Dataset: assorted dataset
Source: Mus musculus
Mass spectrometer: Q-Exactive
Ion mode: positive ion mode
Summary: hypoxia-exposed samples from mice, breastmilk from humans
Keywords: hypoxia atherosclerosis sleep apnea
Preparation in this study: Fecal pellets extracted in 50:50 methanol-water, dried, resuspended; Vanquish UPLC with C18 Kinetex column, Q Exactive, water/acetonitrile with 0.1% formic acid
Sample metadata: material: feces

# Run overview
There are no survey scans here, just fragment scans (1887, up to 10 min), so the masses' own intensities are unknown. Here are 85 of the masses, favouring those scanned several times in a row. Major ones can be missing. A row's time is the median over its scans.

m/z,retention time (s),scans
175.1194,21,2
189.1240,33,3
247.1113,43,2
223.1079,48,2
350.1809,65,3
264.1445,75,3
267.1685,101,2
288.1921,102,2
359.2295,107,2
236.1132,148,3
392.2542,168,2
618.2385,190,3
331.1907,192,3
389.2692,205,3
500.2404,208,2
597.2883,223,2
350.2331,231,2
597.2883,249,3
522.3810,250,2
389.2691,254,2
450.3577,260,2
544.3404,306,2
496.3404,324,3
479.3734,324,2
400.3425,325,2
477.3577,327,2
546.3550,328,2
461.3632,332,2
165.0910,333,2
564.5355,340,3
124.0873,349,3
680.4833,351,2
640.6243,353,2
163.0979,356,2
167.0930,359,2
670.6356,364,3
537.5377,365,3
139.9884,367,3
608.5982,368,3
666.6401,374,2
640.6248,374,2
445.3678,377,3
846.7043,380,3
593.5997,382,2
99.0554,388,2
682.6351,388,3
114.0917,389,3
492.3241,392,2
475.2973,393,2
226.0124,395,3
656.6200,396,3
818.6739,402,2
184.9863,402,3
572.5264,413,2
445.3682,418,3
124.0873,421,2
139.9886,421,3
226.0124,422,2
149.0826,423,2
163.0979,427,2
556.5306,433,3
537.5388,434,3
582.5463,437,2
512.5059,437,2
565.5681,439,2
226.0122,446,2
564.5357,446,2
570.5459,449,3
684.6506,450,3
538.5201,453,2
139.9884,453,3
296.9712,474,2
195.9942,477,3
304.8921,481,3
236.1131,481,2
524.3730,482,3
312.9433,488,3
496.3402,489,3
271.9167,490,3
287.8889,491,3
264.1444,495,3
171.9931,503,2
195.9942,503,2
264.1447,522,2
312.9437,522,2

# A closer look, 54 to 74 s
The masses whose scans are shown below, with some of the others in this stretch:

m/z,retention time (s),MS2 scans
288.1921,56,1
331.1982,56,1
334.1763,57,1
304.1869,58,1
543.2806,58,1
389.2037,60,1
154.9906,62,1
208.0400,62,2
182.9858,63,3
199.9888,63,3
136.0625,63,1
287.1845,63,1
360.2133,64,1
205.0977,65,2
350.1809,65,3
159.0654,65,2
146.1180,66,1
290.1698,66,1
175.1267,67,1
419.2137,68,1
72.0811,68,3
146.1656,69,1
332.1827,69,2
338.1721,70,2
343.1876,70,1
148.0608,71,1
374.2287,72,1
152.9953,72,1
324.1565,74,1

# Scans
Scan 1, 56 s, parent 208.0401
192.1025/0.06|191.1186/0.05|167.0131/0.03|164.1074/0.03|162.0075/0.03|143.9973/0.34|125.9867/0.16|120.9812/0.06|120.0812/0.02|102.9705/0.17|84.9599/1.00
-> Likely calcium adduct ion: CaC7H10N3O2+.

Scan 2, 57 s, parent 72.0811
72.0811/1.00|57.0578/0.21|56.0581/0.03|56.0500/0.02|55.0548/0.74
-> Best ion formula, uncertain: C4H10N+. May be an in-source fragment.
Annotated peaks:
m/z 55.0548 C4H7+ (loss of NH3)
m/z 72.0811 C4H10N+ precursor

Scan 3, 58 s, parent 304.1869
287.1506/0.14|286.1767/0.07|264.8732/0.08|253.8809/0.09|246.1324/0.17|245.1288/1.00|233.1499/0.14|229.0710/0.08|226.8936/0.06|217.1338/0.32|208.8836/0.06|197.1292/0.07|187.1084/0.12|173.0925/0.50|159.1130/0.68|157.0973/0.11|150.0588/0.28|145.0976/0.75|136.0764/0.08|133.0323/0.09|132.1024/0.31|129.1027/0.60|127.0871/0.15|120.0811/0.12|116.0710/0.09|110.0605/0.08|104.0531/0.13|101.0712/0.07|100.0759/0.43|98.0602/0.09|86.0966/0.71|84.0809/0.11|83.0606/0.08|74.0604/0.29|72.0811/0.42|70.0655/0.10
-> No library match. No confident formula. Fragments with one fitting formula: 173.0925 C7H13N2O3+, 159.1130 C7H15N2O2+, 157.0973 C7H13N2O2+, 145.0976 C6H13N2O2+, 132.1024 C6H14NO2+, 129.1027 C6H13N2O+, 127.0871 C6H11N2O+, 120.0811 C8H10N+, 116.0710 C5H10NO2+, 110.0605 C6H8NO+, 101.0712 C4H9N2O+, 100.0759 C5H10NO+, 98.0602 C5H8NO+, 86.0966 C5H12N+, 84.0809 C5H10N+, 83.0606 C4H7N2+, 74.0604 C3H8NO+, 72.0811 C4H10N+, 70.0655 C4H8N+.

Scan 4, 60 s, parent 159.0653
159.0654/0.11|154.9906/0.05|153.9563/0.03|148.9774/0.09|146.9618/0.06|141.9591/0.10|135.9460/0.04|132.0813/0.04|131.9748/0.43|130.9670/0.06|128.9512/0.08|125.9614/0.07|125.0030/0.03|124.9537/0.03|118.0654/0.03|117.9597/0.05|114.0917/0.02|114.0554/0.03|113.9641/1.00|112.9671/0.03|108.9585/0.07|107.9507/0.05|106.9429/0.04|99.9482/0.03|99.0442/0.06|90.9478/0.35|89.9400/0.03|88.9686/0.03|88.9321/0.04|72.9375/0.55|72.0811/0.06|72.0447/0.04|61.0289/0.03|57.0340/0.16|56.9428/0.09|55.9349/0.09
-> Composition C7H11O4+; not identified further. A better scan would help confirm this. Some main peaks are unassigned, so the spectrum may be mixed.

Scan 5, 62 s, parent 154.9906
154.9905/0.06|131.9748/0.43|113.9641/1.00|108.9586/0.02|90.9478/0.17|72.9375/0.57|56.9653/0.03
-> Likely inorganic or metal-containing ion.

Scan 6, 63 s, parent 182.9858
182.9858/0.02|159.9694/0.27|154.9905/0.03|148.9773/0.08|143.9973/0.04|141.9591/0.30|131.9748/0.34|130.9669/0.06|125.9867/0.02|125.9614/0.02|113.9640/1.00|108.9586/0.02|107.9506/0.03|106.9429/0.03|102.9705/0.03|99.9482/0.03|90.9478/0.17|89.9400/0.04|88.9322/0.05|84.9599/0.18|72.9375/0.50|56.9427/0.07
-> Likely inorganic or metal-containing ion.

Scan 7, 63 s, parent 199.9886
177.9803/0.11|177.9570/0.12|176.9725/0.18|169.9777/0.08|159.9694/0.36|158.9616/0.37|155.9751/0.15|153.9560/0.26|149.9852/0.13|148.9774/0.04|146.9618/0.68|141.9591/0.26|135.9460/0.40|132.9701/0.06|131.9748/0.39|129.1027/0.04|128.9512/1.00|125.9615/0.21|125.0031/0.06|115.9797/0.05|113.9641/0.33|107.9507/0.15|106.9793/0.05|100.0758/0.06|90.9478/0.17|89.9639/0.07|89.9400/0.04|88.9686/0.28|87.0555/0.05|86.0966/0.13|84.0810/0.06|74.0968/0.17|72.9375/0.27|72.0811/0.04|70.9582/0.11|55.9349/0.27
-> Likely inorganic or metal-containing ion.

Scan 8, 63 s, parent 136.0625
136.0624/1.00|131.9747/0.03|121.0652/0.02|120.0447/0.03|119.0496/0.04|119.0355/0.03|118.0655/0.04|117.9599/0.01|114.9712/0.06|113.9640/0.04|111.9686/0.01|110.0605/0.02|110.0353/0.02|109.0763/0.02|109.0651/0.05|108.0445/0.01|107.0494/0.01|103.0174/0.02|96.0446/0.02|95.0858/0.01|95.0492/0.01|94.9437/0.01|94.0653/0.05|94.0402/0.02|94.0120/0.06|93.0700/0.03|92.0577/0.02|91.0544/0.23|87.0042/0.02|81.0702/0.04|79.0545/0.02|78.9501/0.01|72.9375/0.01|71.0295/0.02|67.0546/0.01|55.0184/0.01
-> Best ion formula, uncertain: C5H6N5+.

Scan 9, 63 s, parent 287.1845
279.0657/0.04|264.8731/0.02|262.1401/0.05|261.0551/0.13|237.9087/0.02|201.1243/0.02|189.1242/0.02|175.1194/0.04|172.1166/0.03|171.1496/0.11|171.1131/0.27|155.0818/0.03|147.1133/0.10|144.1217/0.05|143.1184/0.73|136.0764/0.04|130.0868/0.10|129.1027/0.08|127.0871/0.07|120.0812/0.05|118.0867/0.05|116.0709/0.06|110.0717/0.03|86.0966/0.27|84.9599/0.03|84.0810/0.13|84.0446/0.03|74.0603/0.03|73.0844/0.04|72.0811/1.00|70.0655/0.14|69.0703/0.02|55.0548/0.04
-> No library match. No confident formula. Fragments with one fitting formula: 171.1496 C9H19N2O+, 143.1184 C7H15N2O+, 129.1027 C6H13N2O+, 127.0871 C6H11N2O+, 86.0966 C5H12N+, 84.0810 C5H10N+, 72.0811 C4H10N+, 70.0655 C4H8N+.

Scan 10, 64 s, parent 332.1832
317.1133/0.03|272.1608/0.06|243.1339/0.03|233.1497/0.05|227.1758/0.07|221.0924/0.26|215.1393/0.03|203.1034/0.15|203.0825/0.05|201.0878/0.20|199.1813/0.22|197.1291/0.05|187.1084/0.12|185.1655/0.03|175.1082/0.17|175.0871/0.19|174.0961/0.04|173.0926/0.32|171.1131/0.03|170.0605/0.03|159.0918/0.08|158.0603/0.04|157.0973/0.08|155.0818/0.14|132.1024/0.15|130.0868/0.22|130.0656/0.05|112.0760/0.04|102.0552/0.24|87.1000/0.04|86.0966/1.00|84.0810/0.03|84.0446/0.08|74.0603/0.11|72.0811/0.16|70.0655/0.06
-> Best ion formula, uncertain: C14H26N3O6+. A better scan would help confirm this.
Annotated peaks:
m/z 70.0655 C4H8N+
m/z 72.0811 C4H10N+
m/z 74.0603 C3H8NO+
m/z 84.0446 C4H6NO+
m/z 86.0966 C5H12N+
m/z 102.0552 C4H8NO2+
m/z 112.0760 C6H10NO+
m/z 130.0656 C9H8N+
m/z 130.0868 C6H12NO2+
m/z 132.1024 C6H14NO2+
m/z 155.0818 C7H11N2O2+
m/z 157.0973 C7H13N2O2+
m/z 159.0918 C10H11N2+
m/z 173.0926 C7H13N2O3+
m/z 175.0871 C10H11N2O+
m/z 175.1082 C7H15N2O3+
m/z 187.1084 C8H15N2O3+
m/z 197.1291 C10H17N2O2+
m/z 199.1813 C11H23N2O+
m/z 201.0878 C8H13N2O4+
m/z 203.0825 C11H11N2O2+
m/z 203.1034 C8H15N2O4+
m/z 221.0924 C11H13N2O3+
m/z 227.1758 C12H23N2O2+
m/z 233.1497 C10H21N2O4+ (loss of C4H5NO2)
m/z 272.1608 C12H22N3O4+ (loss of C2H4O2)

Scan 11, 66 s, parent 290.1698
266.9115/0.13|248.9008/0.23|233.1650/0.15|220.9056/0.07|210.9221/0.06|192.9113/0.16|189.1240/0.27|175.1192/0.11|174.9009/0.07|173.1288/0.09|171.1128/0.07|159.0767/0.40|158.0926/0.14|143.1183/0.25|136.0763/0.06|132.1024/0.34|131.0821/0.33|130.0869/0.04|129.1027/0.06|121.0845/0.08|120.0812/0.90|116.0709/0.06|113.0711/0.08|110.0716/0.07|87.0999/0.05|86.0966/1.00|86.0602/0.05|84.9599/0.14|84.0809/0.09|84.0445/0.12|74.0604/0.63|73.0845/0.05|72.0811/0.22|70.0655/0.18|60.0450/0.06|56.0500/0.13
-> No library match. No confident formula. Fragments with one fitting formula: 173.1288 C8H17N2O2+, 159.0767 C6H11N2O3+, 158.0926 C6H12N3O2+, 143.1183 C7H15N2O+, 132.1024 C6H14NO2+, 131.0821 C5H11N2O2+, 129.1027 C6H13N2O+, 120.0812 C8H10N+, 116.0709 C5H10NO2+, 113.0711 C5H9N2O+, 110.0716 C5H8N3+, 86.0966 C5H12N+, 84.0809 C5H10N+, 84.0445 C4H6NO+, 74.0604 C3H8NO+, 72.0811 C4H10N+, 70.0655 C4H8N+, 60.0450 C2H6NO+, 56.0500 C3H6N+.

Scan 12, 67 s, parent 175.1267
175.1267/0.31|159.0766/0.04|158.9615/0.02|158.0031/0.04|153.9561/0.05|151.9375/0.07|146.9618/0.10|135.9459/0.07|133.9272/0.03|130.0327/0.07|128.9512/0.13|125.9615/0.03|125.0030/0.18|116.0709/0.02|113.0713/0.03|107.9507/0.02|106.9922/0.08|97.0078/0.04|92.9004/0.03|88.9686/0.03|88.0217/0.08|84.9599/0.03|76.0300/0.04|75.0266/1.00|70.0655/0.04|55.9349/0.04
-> Best ion formula, uncertain: C8H19N2S+.
Annotated peaks:
m/z 70.0655 C4H8N+
m/z 75.0266 C3H7S+
m/z 88.0217 C3H6NS+ (loss of C5H13N)
m/z 175.1267 C8H19N2S+ precursor

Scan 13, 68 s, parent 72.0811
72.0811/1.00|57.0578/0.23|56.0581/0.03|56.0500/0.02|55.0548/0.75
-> Composition C4H10N+; not identified further. May be an in-source fragment.
Annotated peaks:
m/z 55.0548 C4H7+ (loss of NH3)
m/z 72.0811 C4H10N+ precursor

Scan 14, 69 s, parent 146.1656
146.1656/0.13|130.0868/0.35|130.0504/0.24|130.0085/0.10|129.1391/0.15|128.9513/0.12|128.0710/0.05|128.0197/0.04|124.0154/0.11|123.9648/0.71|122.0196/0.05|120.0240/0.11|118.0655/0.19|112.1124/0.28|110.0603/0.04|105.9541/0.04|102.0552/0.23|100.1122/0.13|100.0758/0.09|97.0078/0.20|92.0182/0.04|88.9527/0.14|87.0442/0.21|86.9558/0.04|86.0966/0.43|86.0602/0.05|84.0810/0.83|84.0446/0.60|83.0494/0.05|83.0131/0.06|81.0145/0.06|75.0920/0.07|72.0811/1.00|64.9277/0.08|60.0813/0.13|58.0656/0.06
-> Tentatively spermidine, NCCCCNCCCN (C7H19N3, [M+H]+). Some main peaks are unassigned, so the spectrum may be mixed.

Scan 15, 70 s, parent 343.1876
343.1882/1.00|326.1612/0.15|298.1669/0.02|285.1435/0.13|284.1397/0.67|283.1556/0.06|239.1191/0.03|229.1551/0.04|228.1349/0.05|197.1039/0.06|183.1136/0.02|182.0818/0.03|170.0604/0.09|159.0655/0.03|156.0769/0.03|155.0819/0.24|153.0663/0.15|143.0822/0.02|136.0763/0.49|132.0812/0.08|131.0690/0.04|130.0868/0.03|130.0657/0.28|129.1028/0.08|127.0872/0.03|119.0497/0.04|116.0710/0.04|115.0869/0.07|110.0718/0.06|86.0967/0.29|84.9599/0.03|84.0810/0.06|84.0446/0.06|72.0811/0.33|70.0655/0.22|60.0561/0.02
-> Best ion formula, uncertain: C17H23N6O2+.
Annotated peaks:
m/z 70.0655 C4H8N+
m/z 72.0811 C4H10N+
m/z 84.0446 C4H6NO+
m/z 84.0810 C5H10N+
m/z 86.0967 C5H12N+
m/z 110.0718 C5H8N3+
m/z 115.0869 C5H11N2O+
m/z 116.0710 C5H10NO2+
m/z 119.0497 C8H7O+
m/z 127.0872 C6H11N2O+
m/z 129.1028 C6H13N2O+
m/z 130.0657 C9H8N+
m/z 130.0868 C6H12NO2+
m/z 132.0812 C9H10N+
m/z 136.0763 C8H10NO+
m/z 153.0663 C7H9N2O2+
m/z 155.0819 C7H11N2O2+
m/z 156.0769 C6H10N3O2+
m/z 170.0604 C11H8NO+
m/z 197.1039 C8H13N4O2+
m/z 283.1556 C16H19N4O+ (loss of CH4N2O)
m/z 284.1397 C16H18N3O2+ (loss of CH5N3)
m/z 326.1612 C17H20N5O2+ (loss of NH3)
m/z 343.1882 C17H23N6O2+ precursor
Candidates for C17H22N6O2 [M+H]+, with the chance of each:
NC(N)=NCCCC1NC(=O)C(Cc2c[nH]c3ccccc23)NC1=O, p=0.35
something else, p=0.65

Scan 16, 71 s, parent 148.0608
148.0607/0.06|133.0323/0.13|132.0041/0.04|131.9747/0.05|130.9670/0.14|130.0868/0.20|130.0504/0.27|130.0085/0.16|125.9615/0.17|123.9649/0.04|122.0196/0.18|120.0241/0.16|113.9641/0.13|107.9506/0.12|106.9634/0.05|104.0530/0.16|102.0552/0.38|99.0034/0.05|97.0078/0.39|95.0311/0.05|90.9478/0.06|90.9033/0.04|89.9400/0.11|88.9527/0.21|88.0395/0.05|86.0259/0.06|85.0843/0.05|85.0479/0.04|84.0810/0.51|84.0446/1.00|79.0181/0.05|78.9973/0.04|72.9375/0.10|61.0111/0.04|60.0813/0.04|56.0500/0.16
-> Tentatively glutamic acid, NC(CCC(=O)O)C(=O)O (C5H9NO4, [M+H]+).

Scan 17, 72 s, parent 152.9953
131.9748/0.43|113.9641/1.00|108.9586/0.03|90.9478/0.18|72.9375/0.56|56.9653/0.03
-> Likely inorganic or metal-containing ion.

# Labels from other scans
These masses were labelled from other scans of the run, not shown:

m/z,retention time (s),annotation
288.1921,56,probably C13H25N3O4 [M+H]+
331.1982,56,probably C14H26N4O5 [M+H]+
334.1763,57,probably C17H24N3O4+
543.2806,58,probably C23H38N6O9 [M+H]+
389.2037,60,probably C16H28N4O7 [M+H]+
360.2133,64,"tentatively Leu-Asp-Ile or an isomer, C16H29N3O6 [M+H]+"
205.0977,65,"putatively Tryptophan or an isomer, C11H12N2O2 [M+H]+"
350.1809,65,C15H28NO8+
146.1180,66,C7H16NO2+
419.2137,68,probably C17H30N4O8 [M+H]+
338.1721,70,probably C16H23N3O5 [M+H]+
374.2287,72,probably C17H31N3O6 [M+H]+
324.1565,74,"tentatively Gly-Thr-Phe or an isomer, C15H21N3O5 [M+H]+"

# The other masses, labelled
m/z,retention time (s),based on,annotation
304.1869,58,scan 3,unknown
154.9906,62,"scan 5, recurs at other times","probably an inorganic or metal-containing ion (perhaps background, or a peak's tail)"
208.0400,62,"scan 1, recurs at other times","probably a calcium adduct ion (perhaps background, or a peak's tail)"
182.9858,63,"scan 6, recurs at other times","probably an inorganic or metal-containing ion (perhaps background, or a peak's tail)"
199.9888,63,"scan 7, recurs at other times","probably an inorganic or metal-containing ion (perhaps background, or a peak's tail)"
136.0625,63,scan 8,tentatively C5H6N5+
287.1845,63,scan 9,unknown
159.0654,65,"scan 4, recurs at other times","probably C7H11O4+ (the spectrum may be mixed) (perhaps background, or a peak's tail)"
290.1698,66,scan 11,unknown
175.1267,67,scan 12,tentatively C8H19N2S+
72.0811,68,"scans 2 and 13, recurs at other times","tentatively C4H10N+ (perhaps background, or a peak's tail)"
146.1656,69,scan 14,"tentatively spermidine, C7H19N3 [M+H]+ (the spectrum may be mixed)"
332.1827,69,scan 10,tentatively C14H26N3O6+
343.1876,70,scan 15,tentatively C17H23N6O2+
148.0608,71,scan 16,"tentatively glutamic acid, C5H9NO4 [M+H]+"
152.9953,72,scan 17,probably an inorganic or metal-containing ion